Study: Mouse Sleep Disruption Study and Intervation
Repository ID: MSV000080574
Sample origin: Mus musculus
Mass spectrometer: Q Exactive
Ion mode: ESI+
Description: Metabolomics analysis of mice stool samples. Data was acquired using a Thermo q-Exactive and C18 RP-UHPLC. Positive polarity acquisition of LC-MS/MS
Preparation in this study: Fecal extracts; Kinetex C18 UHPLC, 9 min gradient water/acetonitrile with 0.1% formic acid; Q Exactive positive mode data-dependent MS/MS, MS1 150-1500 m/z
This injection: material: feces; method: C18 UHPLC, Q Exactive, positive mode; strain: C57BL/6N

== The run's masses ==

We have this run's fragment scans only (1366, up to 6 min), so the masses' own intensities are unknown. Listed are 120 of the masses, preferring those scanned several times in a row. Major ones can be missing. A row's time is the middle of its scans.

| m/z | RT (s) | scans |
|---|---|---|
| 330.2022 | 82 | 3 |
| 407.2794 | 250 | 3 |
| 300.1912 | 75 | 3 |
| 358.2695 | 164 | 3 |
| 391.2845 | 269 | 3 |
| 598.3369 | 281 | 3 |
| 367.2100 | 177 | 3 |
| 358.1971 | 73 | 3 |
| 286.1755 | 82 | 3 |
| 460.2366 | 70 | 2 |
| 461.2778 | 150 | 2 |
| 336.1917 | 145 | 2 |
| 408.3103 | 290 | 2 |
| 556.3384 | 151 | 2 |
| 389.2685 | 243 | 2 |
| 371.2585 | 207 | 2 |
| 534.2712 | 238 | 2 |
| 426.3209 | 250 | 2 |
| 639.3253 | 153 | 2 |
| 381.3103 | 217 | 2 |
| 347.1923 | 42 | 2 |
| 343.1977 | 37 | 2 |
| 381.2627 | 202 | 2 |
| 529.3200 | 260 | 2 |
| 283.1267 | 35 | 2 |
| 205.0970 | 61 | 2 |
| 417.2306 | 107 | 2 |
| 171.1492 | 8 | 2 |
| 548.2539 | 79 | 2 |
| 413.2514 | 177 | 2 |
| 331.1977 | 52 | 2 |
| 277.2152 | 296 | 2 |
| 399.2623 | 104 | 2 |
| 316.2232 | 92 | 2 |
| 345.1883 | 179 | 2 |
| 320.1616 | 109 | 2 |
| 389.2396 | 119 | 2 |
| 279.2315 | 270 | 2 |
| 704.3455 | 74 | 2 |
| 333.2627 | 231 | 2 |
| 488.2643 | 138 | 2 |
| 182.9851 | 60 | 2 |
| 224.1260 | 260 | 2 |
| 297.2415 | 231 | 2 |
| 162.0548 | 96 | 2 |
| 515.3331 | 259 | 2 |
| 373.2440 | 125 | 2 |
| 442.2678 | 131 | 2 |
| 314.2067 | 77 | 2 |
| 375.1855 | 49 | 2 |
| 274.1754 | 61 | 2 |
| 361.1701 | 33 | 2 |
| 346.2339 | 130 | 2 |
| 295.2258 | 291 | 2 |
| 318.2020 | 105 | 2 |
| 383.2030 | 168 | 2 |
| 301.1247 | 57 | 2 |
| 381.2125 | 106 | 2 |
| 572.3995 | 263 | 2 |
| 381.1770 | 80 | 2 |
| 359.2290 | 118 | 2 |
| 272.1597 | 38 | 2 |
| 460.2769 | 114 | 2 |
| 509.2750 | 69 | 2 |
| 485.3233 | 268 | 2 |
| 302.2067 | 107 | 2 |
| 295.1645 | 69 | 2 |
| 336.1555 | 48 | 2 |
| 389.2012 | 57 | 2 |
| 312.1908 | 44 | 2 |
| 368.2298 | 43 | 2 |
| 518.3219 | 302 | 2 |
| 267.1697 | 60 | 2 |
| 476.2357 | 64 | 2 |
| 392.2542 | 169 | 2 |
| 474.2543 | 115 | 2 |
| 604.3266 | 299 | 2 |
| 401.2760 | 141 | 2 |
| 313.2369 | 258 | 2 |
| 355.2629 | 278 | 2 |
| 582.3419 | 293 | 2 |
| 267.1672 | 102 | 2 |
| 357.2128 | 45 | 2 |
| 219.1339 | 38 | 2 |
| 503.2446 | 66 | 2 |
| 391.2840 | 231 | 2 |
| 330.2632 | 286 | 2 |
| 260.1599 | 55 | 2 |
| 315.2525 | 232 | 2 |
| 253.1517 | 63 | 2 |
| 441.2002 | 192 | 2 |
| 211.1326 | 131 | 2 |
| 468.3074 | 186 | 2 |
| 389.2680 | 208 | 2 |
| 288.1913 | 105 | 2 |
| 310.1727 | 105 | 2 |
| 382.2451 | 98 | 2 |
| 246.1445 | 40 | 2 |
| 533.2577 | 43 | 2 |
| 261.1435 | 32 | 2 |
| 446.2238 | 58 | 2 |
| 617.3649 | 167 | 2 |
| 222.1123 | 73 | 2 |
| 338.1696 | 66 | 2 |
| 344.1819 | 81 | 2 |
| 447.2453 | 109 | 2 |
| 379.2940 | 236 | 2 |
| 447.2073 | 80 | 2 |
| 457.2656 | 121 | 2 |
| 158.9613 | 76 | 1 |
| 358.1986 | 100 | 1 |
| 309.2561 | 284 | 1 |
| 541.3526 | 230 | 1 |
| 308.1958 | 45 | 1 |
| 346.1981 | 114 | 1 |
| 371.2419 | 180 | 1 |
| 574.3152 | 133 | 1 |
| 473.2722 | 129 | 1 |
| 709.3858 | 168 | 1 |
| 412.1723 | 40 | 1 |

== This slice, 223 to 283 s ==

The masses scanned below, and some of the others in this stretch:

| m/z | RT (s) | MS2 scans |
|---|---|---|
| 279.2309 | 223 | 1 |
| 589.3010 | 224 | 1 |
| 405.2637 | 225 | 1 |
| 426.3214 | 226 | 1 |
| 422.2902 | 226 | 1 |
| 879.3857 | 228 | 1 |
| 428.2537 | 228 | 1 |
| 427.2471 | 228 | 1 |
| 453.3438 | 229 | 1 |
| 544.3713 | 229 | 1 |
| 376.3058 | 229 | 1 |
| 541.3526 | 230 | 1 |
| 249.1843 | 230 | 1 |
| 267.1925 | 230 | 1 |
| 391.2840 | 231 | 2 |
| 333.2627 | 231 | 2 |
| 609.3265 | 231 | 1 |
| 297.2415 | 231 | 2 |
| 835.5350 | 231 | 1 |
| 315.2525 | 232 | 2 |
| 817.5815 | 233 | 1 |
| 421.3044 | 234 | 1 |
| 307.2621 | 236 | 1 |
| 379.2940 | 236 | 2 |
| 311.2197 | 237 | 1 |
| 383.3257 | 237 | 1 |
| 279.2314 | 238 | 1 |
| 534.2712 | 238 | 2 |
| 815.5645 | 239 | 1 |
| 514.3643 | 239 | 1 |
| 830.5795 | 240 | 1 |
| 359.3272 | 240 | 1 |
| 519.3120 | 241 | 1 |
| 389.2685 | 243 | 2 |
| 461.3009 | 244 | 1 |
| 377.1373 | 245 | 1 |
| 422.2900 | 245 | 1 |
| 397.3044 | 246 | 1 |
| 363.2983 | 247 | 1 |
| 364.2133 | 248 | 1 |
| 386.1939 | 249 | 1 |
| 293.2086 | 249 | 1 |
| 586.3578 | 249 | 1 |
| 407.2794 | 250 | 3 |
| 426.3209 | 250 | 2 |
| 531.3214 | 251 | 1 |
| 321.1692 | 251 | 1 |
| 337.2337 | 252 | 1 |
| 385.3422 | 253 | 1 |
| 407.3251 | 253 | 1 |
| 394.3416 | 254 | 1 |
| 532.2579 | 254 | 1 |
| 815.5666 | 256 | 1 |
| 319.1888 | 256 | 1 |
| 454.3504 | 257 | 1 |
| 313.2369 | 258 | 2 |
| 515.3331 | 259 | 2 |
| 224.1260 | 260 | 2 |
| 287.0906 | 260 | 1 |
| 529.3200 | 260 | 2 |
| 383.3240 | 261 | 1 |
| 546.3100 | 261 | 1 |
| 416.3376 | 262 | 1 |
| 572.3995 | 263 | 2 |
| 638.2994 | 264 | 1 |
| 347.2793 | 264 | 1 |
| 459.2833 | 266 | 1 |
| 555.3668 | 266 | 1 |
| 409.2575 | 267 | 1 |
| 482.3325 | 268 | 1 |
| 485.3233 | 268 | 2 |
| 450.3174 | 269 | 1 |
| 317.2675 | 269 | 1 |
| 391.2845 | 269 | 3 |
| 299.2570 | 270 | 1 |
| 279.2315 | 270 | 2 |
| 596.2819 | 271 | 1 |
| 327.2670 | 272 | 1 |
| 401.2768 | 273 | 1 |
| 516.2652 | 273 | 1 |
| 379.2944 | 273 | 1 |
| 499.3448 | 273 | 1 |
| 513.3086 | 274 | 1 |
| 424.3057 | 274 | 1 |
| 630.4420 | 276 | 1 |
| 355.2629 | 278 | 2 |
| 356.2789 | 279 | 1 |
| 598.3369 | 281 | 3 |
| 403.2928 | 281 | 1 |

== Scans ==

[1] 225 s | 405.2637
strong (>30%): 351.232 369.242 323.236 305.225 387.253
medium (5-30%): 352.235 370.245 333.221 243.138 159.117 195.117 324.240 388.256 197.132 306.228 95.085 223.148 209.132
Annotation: [M+H]+, C24H36O5, CC(CCC(=O)O)C1CCC2C3C(=O)CC4CC(O)CCC4(C)C3CC(=O)C12C, 3a-7,12-diketo-cholanic-acid [level 2]. Belongs to Lipids and lipid-like molecules > Steroids and steroid derivatives.
Peak assignments: 387.253 = C24H35O4+ (loss of H2O); 369.242 = C24H33O3+ (loss of 2 H2O); 351.232 = C24H31O2+ (loss of 3 H2O); 333.221 = C24H29O+; 323.236 = C23H31O+; 305.225 = C23H29+; 243.138 = C16H19O2+; 209.132 = C16H17+; 197.132 = C15H17+; 195.117 = C15H15+; 159.117 = C12H15+

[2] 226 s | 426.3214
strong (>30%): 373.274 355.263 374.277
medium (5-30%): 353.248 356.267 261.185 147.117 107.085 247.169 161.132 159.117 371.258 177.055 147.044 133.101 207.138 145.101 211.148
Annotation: Likely cholic acid, CC(CCC(=O)O)C1CCC2C3C(O)CC4CC(O)CCC4(C)C3CC(O)C12C or a close isomer (C24H40O5, [M+NH4]+). (p = 0.89). Likely class: Steroids and steroid derivatives.
Peak assignments: 373.274 = C24H37O3+ (loss of 2 H2O + NH3); 355.263 = C24H35O2+; 211.148 = C16H19+; 207.138 = C13H19O2+; 177.055 = C10H9O3+; 161.132 = C12H17+; 159.117 = C12H15+; 147.117 = C11H15+; 147.044 = C9H7O2+; 145.101 = C11H13+; 133.101 = C10H13+; 107.085 = C8H11+
Candidates for C24H40O5 [M+NH4]+, with the chance of each: cholic acid, CC(CCC(=O)O)C1CCC2C3C(O)CC4CC(O)CCC4(C)C3CC(O)C12C, p=35%; Muricholic acid, CC(CCC(=O)O)C1CCC2C3C(O)C(O)C4CC(O)CCC4(C)C3CCC12C, p=16%; 1,3,12-Trihydroxycholan-24-oic acid, CC(CCC(=O)O)C1CCC2C3CCC4CC(O)CC(O)C4(C)C3CC(O)C12C, p=5%; avicholic acid, CC(CCC(=O)O)C1C(O)CC2C3C(O)CC4CC(O)CCC4(C)C3CCC21C, p=4%; 6a,12a-Dihydroxylithocholic acid, CC(CCC(=O)O)C1CCC2C3CC(O)C4CC(O)CCC4(C)C3CC(O)C12C, p=4%; none of these, p=36%

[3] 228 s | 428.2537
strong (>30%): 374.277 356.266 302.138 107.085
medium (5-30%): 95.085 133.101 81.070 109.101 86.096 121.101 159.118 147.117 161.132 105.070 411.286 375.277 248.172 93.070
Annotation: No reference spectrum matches. No confident formula. Low-mass fragments fit 161.132 C12H17+, 159.118 C12H15+, 147.117 C11H15+, 133.101 C10H13+, 121.101 C9H13+, 109.101 C8H13+, 107.085 C8H11+, 105.070 C8H9+, 95.085 C7H11+, 93.070 C7H9+, 86.096 C5H12N+, 81.070 C6H9+. Possible markers: 86.096 (leucine or isoleucine immonium).

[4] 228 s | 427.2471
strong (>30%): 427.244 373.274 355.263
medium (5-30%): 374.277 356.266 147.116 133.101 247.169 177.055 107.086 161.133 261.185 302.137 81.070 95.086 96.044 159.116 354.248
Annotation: Comes out with scan 1, and the two masses fit one molecule, C24H36O5, as [M+H]+ there and [M+Na]+ here. From this scan alone: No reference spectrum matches. No confident formula. Low-mass fragments fit 161.133 C12H17+, 159.116 C12H15+, 147.116 C11H15+, 133.101 C10H13+, 107.086 C8H11+, 96.044 C5H6NO+, 95.086 C7H11+, 81.070 C6H9+.

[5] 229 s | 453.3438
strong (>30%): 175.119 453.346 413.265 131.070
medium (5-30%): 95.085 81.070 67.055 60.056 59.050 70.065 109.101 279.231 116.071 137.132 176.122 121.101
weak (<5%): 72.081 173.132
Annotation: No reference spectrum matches. No confident formula. Low-mass fragments fit 137.132 C10H17+, 131.070 C6H11O3+, 121.101 C9H13+, 116.071 C5H10NO2+, 109.101 C8H13+, 95.085 C7H11+, 81.070 C6H9+, 70.065 C4H8N+, 67.055 C5H7+, 59.050 C3H7O+. Possible markers: 70.065 (proline immonium).

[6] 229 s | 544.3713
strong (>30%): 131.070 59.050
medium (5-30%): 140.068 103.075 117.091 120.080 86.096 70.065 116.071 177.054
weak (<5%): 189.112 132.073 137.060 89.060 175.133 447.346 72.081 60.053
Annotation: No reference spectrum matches. No confident formula. Low-mass fragments fit 116.071 C5H10NO2+, 86.096 C5H12N+, 70.065 C4H8N+, 59.050 C3H7O+.

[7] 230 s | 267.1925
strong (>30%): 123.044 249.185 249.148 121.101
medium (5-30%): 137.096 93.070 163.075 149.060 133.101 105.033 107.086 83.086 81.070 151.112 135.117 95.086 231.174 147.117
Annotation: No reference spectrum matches. No confident formula. Low-mass fragments fit 83.086 C6H11+.

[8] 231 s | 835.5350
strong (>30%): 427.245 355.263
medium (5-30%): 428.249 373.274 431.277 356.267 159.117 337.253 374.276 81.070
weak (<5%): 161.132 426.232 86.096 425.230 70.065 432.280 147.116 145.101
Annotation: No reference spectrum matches. No confident formula. Low-mass fragments fit 159.117 C12H15+, 81.070 C6H9+.

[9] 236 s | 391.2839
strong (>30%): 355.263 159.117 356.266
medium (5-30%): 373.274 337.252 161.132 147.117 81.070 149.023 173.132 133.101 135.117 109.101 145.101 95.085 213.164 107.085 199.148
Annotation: Appears at about the same time as scan 2, and the two masses fit one molecule, C24H40O5, as [M+NH4]+ there and [M+H-H2O]+ here. Likely cholic acid, CC(CCC(=O)O)C1CCC2C3C(O)CC4CC(O)CCC4(C)C3CC(O)C12C or a close isomer (C24H40O5, [M+H-H2O]+). (p = 0.74). Likely class: Steroids and steroid derivatives.
Peak assignments: 373.274 = C24H37O3+ (loss of H2O); 355.263 = C24H35O2+ (loss of 2 H2O); 337.252 = C24H33O+ (loss of 3 H2O); 213.164 = C16H21+; 199.148 = C15H19+; 173.132 = C13H17+; 161.132 = C12H17+; 159.117 = C12H15+; 149.023 = C8H5O3+; 147.117 = C11H15+; 145.101 = C11H13+; 135.117 = C10H15+; 133.101 = C10H13+; 109.101 = C8H13+; 107.085 = C8H11+; 95.085 = C7H11+; 81.070 = C6H9+
Candidates, with the chance of each: cholic acid, CC(CCC(=O)O)C1CCC2C3C(O)CC4CC(O)CCC4(C)C3CC(O)C12C as [M+H-H2O]+, p=35%; CC(CCC(=O)O)C1CCC2C3CCC4CC(O)CCC4(C)C34OC4CC12C as [M+H]+, p=4%; 3beta-Hydroxy-11-oxo-5beta-cholan-24-oic Acid, CC(CCC(=O)O)C1CCC2C3CCC4CC(O)CCC4(C)C3C(=O)CC12C as [M+H]+, p=4%; CC(CCC(=O)O)C1CCC2C3C(O)CC4CC(O)CCC4(C)C3C(O)CC12C as [M+H-H2O]+, p=4%; 3alpha,12alpha,15alpha-Trihydroxy-5beta-cholan-24-oic Acid, CC(CCC(=O)O)C1CC(O)C2C3CCC4CC(O)CCC4(C)C3CC(O)C12C as [M+H-H2O]+, p=4%; none of these, p=49%

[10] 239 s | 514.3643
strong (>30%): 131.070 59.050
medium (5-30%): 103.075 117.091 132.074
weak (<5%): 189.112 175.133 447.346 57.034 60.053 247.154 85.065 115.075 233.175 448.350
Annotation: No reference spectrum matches. Ranked ion formulas (unconfirmed): C28H53NO5P+, score 0.37. Low-mass fragments fit 59.050 C3H7O+.

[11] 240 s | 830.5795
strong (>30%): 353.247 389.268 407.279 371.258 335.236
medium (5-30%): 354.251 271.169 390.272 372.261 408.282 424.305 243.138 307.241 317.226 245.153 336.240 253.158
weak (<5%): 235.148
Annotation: Likely 3-Dehydrocholic acid, CC(CCC(=O)O)C1CCC2C3C(O)CC4CC(=O)CCC4(C)C3CC(O)C12C or a close isomer (C24H38O5, [2M+NH4]+). (p = 0.76). Likely class: Steroids and steroid derivatives. This ion alone may not settle the call.
Peak assignments: 424.305 = C24H42NO5+; 407.279 = C24H39O5+; 389.268 = C24H37O4+; 371.258 = C24H35O3+; 353.247 = C24H33O2+; 335.236 = C24H31O+; 317.226 = C24H29+; 307.241 = C23H31+; 271.169 = C18H23O2+; 253.158 = C18H21O+; 245.153 = C16H21O2+; 243.138 = C16H19O2+; 235.148 = C18H19+

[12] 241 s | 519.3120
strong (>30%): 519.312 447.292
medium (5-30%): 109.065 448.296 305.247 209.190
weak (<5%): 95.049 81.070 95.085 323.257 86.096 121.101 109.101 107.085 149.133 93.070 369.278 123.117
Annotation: Best ion formula, uncertain: C24H48NaO10+. This ion alone may not settle the call. (p = 0.80).
Peak assignments: 519.312 = C24H48NaO10+ precursor; 209.190 = C14H25O+; 149.133 = C11H17+; 121.101 = C9H13+; 109.101 = C8H13+; 109.065 = C7H9O+; 107.085 = C8H11+; 95.085 = C7H11+; 95.049 = C6H7O+; 93.070 = C7H9+; 81.070 = C6H9+

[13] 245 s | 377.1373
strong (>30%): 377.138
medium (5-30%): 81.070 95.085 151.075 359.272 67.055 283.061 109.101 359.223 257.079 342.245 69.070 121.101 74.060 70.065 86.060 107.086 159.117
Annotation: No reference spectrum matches. No confident formula. Low-mass fragments fit 159.117 C12H15+, 121.101 C9H13+, 109.101 C8H13+, 107.086 C8H11+, 95.085 C7H11+, 86.060 C4H8NO+, 81.070 C6H9+, 74.060 C3H8NO+, 70.065 C4H8N+, 69.070 C5H9+, 67.055 C5H7+. Possible markers: 70.065 (proline immonium).

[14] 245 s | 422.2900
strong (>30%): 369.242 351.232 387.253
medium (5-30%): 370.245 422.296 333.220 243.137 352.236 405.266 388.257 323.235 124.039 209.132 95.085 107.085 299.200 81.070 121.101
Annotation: [M+NH4]+ of C24H36O5; a weak lead is 3a-7,12-diketo-cholanic-acid, CC(CCC(=O)O)C1CCC2C3C(=O)CC4CC(O)CCC4(C)C3CC(=O)C12C or something close to it. (p = 0.68). Likely class: Steroids and steroid derivatives.
Peak assignments: 387.253 = C24H35O4+ (loss of H2O + NH3); 369.242 = C24H33O3+ (loss of 2 H2O + NH3); 351.232 = C24H31O2+; 333.220 = C24H29O+; 323.235 = C23H31O+; 209.132 = C16H17+; 121.101 = C9H13+; 107.085 = C8H11+; 95.085 = C7H11+; 81.070 = C6H9+
Candidates for C24H36O5 [M+NH4]+, with the chance of each: 3a-7,12-diketo-cholanic-acid, CC(CCC(=O)O)C1CCC2C3C(=O)CC4CC(O)CCC4(C)C3CC(=O)C12C, p=45%; none of these, p=55%

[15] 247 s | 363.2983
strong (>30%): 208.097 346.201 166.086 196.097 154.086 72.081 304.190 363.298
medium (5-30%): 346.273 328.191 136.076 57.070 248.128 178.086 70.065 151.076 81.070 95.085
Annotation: Best ion formula, uncertain: C22H39N2O2+. This scan alone may not settle the call. (p = 0.68).
Peak assignments: 363.298 = C22H39N2O2+ precursor; 346.273 = C22H36NO2+ (loss of NH3); 178.086 = C10H12NO2+; 166.086 = C9H12NO2+; 154.086 = C8H12NO2+; 151.076 = C9H11O2+; 136.076 = C8H10NO+; 95.085 = C7H11+; 81.070 = C6H9+; 72.081 = C4H10N+; 70.065 = C4H8N+; 57.070 = C4H9+

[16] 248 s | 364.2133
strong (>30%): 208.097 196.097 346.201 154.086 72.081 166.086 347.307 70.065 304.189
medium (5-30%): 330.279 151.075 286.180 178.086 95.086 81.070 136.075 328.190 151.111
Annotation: C20H30NO5+; most likely C20H29NO5 as [M+H]+. No structure assigned. (p = 0.75).
Peak assignments: 346.201 = C20H28NO4+ (loss of H2O); 328.190 = C20H26NO3+ (loss of 2 H2O); 304.189 = C18H26NO3+ (loss of C2H4O2); 286.180 = C18H24NO2+ (loss of C2H6O3); 208.097 = C11H14NO3+; 196.097 = C10H14NO3+; 178.086 = C10H12NO2+; 166.086 = C9H12NO2+; 154.086 = C8H12NO2+; 151.111 = C10H15O+; 151.075 = C9H11O2+; 136.075 = C8H10NO+; 95.086 = C7H11+; 81.070 = C6H9+; 72.081 = C4H10N+; 70.065 = C4H8N+

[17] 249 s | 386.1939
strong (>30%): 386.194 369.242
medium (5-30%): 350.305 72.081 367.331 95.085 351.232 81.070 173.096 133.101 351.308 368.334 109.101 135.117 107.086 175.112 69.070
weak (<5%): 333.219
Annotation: Elutes with scan 16, and together they fit one molecule, C20H29NO5, as [M+H]+ there and [M+Na]+ here. So this ion is probably C20H29NNaO5+.

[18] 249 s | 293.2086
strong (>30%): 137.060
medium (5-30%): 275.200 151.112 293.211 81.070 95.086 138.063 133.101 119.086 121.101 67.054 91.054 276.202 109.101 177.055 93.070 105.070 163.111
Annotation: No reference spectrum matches. Ranked ion formulas (unconfirmed): C16H30NaO3+, score 0.13. Low-mass fragments fit 109.101 C8H13+, 95.086 C7H11+, 93.070 C7H9+, 91.054 C7H7+, 81.070 C6H9+, 67.054 C5H7+.

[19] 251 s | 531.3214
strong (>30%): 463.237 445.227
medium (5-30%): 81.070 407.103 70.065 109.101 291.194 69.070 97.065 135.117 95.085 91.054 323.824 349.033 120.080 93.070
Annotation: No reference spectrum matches. No confident formula. Low-mass fragments fit 135.117 C10H15+, 109.101 C8H13+, 95.085 C7H11+, 93.070 C7H9+, 91.054 C7H7+, 81.070 C6H9+, 70.065 C4H8N+, 69.070 C5H9+.

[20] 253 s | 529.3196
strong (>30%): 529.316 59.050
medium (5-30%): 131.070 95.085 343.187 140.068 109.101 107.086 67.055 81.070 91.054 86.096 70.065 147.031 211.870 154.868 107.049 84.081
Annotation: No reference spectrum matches. No confident formula. Low-mass fragments fit 109.101 C8H13+, 107.086 C8H11+, 95.085 C7H11+, 91.054 C7H7+, 86.096 C5H12N+, 84.081 C5H10N+, 81.070 C6H9+, 70.065 C4H8N+, 67.055 C5H7+, 59.050 C3H7O+. Possible markers: 91.054 (benzyl or tropylium), 86.096 (leucine or isoleucine immonium), 84.081 (lysine or pipecolate immonium).

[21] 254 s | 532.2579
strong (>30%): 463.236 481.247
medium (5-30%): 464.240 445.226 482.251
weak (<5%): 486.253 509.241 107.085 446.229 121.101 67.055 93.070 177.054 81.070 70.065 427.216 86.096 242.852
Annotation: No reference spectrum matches. Ranked ion formulas (unconfirmed): C25H42NO9S+, score 0.18.

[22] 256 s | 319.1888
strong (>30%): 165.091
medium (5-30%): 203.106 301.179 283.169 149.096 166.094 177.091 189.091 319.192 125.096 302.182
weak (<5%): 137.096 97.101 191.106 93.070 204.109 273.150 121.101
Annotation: C19H27O4+; most likely C19H26O4 as [M+H]+. No structure assigned. (p = 0.85).
Peak assignments: 319.192 = C19H27O4+ precursor; 301.179 = C19H25O3+ (loss of H2O); 283.169 = C19H23O2+ (loss of 2 H2O); 273.150 = C17H21O3+ (loss of C2H6O); 203.106 = C13H15O2+; 191.106 = C12H15O2+; 189.091 = C12H13O2+; 177.091 = C11H13O2+; 165.091 = C10H13O2+; 149.096 = C10H13O+; 137.096 = C9H13O+; 125.096 = C8H13O+; 121.101 = C9H13+; 97.101 = C7H13+; 93.070 = C7H9+
Candidates for C19H26O4 [M+H]+, with the chance of each: Cc1c(C)c2c(c(C)c1O)C=CC(C)(CCCC(C)C(=O)O)O2 (in silico), p=12%; none of these, p=88%

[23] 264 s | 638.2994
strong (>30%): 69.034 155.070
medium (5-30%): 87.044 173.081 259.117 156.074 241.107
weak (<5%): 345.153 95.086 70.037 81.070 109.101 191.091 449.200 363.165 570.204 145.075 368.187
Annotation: Likely CC(O)CC(=O)OC(C)CC(=O)OC(C)CC(=O)OC(C)CC(=O)OC(C)CC(=O)OC(C)CC(=O)OC(C)CC(=O)O (C28H44O15, [M+NH4]+). (p = 0.77). Likely class: Carboxylic acids and derivatives.
Peak assignments: 259.117 = C12H19O6+; 241.107 = C12H17O5+; 173.081 = C8H13O4+; 155.070 = C8H11O3+; 87.044 = C4H7O2+; 69.034 = C4H5O+
Candidates for C28H44O15 [M+NH4]+, with the chance of each: CC(O)CC(=O)OC(C)CC(=O)OC(C)CC(=O)OC(C)CC(=O)OC(C)CC(=O)OC(C)CC(=O)OC(C)CC(=O)O, p=77%; none of these, p=23%

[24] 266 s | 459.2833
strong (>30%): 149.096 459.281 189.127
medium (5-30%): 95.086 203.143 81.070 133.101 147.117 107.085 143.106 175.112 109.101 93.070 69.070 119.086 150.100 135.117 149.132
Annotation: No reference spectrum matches. Ranked ion formulas (unconfirmed): C26H39N2O5+, score 0.15. Low-mass fragments fit 149.132 C11H17+, 149.096 C10H13O+, 147.117 C11H15+, 135.117 C10H15+, 133.101 C10H13+, 119.086 C9H11+, 109.101 C8H13+, 107.085 C8H11+, 95.086 C7H11+, 93.070 C7H9+, 81.070 C6H9+, 69.070 C5H9+.

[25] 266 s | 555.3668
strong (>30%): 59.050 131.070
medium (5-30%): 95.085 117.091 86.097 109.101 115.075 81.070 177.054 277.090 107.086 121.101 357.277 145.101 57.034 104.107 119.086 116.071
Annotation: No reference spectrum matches. No confident formula. Low-mass fragments fit 145.101 C11H13+, 121.101 C9H13+, 119.086 C9H11+, 117.091 C6H13O2+, 116.071 C5H10NO2+, 109.101 C8H13+, 107.086 C8H11+, 104.107 C5H14NO+, 95.085 C7H11+, 86.097 C5H12N+, 81.070 C6H9+, 59.050 C3H7O+, 57.034 C3H5O+.

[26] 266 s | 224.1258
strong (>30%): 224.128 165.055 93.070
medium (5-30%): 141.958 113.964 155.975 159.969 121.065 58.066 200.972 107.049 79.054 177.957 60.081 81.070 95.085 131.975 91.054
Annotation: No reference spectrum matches. No confident formula. Low-mass fragments fit 95.085 C7H11+, 81.070 C6H9+, 60.081 C3H10N+, 58.066 C3H8N+.

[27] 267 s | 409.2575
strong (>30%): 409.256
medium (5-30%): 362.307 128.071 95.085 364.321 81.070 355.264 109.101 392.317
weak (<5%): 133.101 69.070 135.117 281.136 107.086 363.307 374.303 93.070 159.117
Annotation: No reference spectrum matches. No confident formula. Low-mass fragments fit 159.117 C12H15+, 135.117 C10H15+, 133.101 C10H13+, 128.071 C6H10NO2+, 109.101 C8H13+, 107.086 C8H11+, 95.085 C7H11+, 93.070 C7H9+, 81.070 C6H9+, 69.070 C5H9+.

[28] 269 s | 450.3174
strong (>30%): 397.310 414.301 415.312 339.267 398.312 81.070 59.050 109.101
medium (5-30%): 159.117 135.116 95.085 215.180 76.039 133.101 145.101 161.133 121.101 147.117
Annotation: Composition C26H44NO5+; not identified further. (p = 1.00). Likely class: Steroids and steroid derivatives.
Peak assignments: 414.301 = C26H40NO3+ (loss of 2 H2O); 339.267 = C24H35O+; 215.180 = C16H23+; 161.133 = C12H17+; 159.117 = C12H15+; 147.117 = C11H15+; 145.101 = C11H13+; 135.116 = C10H15+; 133.101 = C10H13+; 121.101 = C9H13+; 109.101 = C8H13+; 95.085 = C7H11+; 81.070 = C6H9+; 76.039 = C2H6NO2+; 59.050 = C3H7O+

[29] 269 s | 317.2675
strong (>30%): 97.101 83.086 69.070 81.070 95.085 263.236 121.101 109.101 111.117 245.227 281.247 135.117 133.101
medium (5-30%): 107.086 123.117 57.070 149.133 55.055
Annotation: Likely 9,10-Dihydroxystearic acid, CCCCCCCCC(O)C(O)CCCCCCCC(=O)O or a close isomer (C18H36O4, [M+H]+). (p = 0.83). Likely class: Fatty Acyls.
Peak assignments: 281.247 = C18H33O2+ (loss of 2 H2O); 263.236 = C18H31O+ (loss of 3 H2O); 245.227 = C18H29+; 149.133 = C11H17+; 135.117 = C10H15+; 133.101 = C10H13+; 123.117 = C9H15+; 121.101 = C9H13+; 111.117 = C8H15+; 109.101 = C8H13+; 107.086 = C8H11+; 97.101 = C7H13+; 95.085 = C7H11+; 83.086 = C6H11+; 81.070 = C6H9+; 69.070 = C5H9+; 57.070 = C4H9+; 55.055 = C4H7+

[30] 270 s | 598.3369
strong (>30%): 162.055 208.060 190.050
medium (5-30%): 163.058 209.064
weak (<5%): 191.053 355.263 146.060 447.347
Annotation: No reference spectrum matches. Ranked ion formulas (unconfirmed): C31H52NO8S+, score 0.17.

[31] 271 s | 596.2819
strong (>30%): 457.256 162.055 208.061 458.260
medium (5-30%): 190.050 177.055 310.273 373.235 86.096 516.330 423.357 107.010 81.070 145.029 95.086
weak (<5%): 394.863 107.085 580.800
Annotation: Best ion formula, uncertain: C28H47NNaO9S+. This ion alone may not settle the call. (p = 0.53).
Peak assignments: 516.330 = C28H47NNaO6+ (loss of SO3); 208.061 = C10H10NO4+; 177.055 = C10H9O3+; 162.055 = C9H8NO2+; 107.010 = C4H4NaO2+; 95.086 = C7H11+; 86.096 = C5H12N+; 81.070 = C6H9+

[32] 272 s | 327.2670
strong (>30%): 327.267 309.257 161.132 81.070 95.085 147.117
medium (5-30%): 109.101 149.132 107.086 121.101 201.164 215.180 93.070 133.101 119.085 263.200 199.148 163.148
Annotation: Best ion formula, uncertain: C23H35O+. This scan alone may not settle the call. (p = 0.75).
Peak assignments: 327.267 = C23H35O+ precursor; 309.257 = C23H33+ (loss of H2O); 215.180 = C16H23+; 201.164 = C15H21+; 199.148 = C15H19+; 163.148 = C12H19+; 161.132 = C12H17+; 149.132 = C11H17+; 147.117 = C11H15+; 133.101 = C10H13+; 121.101 = C9H13+; 119.085 = C9H11+; 109.101 = C8H13+; 107.086 = C8H11+; 95.085 = C7H11+; 93.070 = C7H9+; 81.070 = C6H9+

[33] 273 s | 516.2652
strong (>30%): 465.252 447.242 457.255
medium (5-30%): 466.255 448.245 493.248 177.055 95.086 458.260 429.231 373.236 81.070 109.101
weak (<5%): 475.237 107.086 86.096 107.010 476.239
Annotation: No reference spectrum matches. No confident formula. Low-mass fragments fit 109.101 C8H13+, 95.086 C7H11+, 81.070 C6H9+.

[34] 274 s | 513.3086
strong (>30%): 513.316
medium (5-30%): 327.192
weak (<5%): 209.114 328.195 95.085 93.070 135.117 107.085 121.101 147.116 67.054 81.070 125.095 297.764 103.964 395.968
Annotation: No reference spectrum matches. No confident formula. Low-mass fragments fit 147.116 C11H15+, 135.117 C10H15+, 121.101 C9H13+, 107.085 C8H11+, 95.085 C7H11+, 93.070 C7H9+, 81.070 C6H9+, 67.054 C5H7+.

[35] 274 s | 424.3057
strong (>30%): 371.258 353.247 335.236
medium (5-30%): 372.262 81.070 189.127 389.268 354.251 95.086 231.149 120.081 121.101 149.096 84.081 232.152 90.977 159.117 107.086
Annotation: C24H42NO5+; most likely C24H38O5 as [M+NH4]+. No structure assigned. (p = 1.00). Likely class: Steroids and steroid derivatives.
Peak assignments: 389.268 = C24H37O4+ (loss of H2O + NH3); 371.258 = C24H35O3+ (loss of 2 H2O + NH3); 353.247 = C24H33O2+; 335.236 = C24H31O+; 189.127 = C13H17O+; 159.117 = C12H15+; 149.096 = C10H13O+; 121.101 = C9H13+; 107.086 = C8H11+; 95.086 = C7H11+; 81.070 = C6H9+

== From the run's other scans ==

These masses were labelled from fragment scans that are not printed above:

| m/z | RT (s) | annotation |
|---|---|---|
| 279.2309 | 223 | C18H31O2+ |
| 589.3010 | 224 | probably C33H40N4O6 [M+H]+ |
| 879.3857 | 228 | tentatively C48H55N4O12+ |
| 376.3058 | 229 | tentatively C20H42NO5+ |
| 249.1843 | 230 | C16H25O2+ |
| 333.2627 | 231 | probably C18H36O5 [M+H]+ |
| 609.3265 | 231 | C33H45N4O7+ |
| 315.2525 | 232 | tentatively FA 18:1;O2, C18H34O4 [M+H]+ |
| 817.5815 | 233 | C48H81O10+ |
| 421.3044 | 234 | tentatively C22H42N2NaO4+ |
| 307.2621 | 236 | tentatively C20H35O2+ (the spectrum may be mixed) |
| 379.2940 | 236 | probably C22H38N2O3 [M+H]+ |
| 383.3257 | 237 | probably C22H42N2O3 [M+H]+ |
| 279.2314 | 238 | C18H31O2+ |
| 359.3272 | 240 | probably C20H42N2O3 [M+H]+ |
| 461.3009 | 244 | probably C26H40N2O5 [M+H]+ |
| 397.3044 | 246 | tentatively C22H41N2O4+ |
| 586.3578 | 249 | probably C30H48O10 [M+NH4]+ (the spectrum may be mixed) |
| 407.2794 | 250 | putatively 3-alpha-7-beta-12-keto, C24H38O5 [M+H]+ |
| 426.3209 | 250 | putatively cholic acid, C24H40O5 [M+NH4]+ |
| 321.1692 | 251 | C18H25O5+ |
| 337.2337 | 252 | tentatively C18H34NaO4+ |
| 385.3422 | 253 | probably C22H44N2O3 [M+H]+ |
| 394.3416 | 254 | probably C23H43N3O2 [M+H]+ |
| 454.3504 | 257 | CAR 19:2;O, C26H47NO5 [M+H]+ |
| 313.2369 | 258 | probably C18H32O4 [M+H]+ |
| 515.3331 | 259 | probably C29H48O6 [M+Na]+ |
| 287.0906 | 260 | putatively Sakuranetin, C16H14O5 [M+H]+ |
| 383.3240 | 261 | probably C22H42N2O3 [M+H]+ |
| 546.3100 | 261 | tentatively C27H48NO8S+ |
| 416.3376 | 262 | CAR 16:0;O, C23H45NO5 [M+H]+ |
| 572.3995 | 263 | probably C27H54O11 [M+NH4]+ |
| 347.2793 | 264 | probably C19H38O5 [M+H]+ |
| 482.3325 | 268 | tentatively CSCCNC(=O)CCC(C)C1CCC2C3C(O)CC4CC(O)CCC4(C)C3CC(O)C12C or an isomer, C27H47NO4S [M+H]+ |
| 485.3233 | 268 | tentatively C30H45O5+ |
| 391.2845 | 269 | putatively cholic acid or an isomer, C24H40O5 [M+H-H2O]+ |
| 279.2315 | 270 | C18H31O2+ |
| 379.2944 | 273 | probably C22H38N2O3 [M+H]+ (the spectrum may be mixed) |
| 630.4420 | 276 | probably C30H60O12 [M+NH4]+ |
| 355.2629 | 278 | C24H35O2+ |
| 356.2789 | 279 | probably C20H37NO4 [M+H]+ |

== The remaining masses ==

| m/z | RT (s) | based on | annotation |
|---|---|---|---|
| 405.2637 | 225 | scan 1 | putatively 3a-7,12-diketo-cholanic-acid, C24H36O5 [M+H]+ |
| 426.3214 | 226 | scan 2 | likely cholic acid or an isomer, C24H40O5 [M+NH4]+ |
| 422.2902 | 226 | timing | probably [M+NH4]+ of the molecule that gives 405.2637 (putatively 3a-7,12-diketo-cholanic-acid) |
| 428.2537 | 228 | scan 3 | unknown |
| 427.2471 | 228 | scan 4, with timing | probably [M+Na]+ of the molecule that gives 405.2637 (putatively 3a-7,12-diketo-cholanic-acid) |
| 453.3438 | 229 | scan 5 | unknown |
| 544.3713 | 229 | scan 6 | unknown |
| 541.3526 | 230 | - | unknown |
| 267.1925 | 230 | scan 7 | unknown |
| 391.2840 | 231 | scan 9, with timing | probably [M+H-H2O]+ of the molecule that gives 426.3214 (likely cholic acid or an isomer) |
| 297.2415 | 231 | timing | probably [M+H-H2O]+ of the molecule that gives 315.2525 (tentatively FA 18:1;O2) |
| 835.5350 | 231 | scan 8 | unknown |
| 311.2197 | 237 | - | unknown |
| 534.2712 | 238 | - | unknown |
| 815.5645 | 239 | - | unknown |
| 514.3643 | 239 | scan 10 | unknown |
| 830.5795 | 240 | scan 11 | likely 3-Dehydrocholic acid or an isomer, C24H38O5 [2M+NH4]+ |
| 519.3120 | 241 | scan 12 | tentatively C24H48NaO10+ |
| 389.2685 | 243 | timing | probably [M+H-H2O]+ of the molecule that gives 830.5795 (likely 3-Dehydrocholic acid or an isomer) |
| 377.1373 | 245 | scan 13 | unknown |
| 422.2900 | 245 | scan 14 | tentatively 3a-7,12-diketo-cholanic-acid or an isomer, C24H36O5 [M+NH4]+ |
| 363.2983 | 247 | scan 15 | tentatively C22H39N2O2+ |
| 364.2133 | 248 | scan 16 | probably C20H29NO5 [M+H]+ |
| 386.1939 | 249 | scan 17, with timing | probably [M+Na]+ of the molecule that gives 364.2133 (C20H29NO5) |
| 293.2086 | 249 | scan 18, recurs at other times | unknown (perhaps background, or a peak's tail) |
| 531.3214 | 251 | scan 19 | unknown |
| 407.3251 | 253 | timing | probably [M+Na]+ of the molecule that gives 385.3422 (C22H44N2O3) |
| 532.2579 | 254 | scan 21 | unknown |
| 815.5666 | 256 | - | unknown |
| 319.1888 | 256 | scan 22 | probably C19H26O4 [M+H]+ |
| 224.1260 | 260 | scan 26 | unknown |
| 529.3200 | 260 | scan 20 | unknown |
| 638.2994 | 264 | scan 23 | likely CC(O)CC(=O)OC(C)CC(=O)OC(C)CC(=O)OC(C)CC(=O)OC(C)CC(=O)OC(C)CC(=O)OC(C)CC(=O)O, C28H44O15 [M+NH4]+, usually a lab contaminant |
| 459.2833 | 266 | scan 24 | unknown |
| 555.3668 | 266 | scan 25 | unknown |
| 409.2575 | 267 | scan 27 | unknown |
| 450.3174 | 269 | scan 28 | C26H44NO5+ |
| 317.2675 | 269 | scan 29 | likely 9,10-Dihydroxystearic acid or an isomer, C18H36O4 [M+H]+ |
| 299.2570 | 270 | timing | probably [M+H-H2O]+ of the molecule that gives 317.2675 (likely 9,10-Dihydroxystearic acid or an isomer) |
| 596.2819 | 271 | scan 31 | tentatively C28H47NNaO9S+ |
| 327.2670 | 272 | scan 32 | tentatively C23H35O+ |
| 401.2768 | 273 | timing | probably [M+Na]+ of the molecule that gives 379.2944 (C22H38N2O3) |
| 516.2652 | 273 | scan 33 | unknown |
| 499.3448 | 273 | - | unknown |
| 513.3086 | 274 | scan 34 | unknown |
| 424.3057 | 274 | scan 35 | probably C24H38O5 [M+NH4]+ |
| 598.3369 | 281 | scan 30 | unknown |
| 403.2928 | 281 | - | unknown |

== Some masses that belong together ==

- At 225 s, 3 masses probably come from one molecule, putatively 3a-7,12-diketo-cholanic-acid (C24H36O5): 405.2637 [M+H]+, 427.2471 [M+Na]+ and 422.2902 [M+NH4]+.
- At 226 s, 2 masses probably come from one molecule, likely cholic acid or an isomer (C24H40O5): 426.3214 [M+NH4]+ and 391.2840 [M+H-H2O]+.
- At 232 s, 2 masses probably come from one molecule, tentatively FA 18:1;O2 (C18H34O4): 315.2525 [M+H]+ and 297.2415 [M+H-H2O]+.
- At 240 s, 2 masses probably come from one molecule, likely 3-Dehydrocholic acid or an isomer (C24H38O5): 830.5795 [2M+NH4]+ and 389.2685 [M+H-H2O]+.
- At 248 s, 2 masses probably come from one molecule, C20H29NO5: 364.2133 [M+H]+ and 386.1939 [M+Na]+.
- At 253 s, 2 masses probably come from one molecule, C22H44N2O3: 385.3422 [M+H]+ and 407.3251 [M+Na]+.
- At 269 s, 2 masses probably come from one molecule, likely 9,10-Dihydroxystearic acid or an isomer (C18H36O4): 317.2675 [M+H]+ and 299.2570 [M+H-H2O]+.
- At 273 s, 2 masses probably come from one molecule, C22H38N2O3: 379.2944 [M+H]+ and 401.2768 [M+Na]+.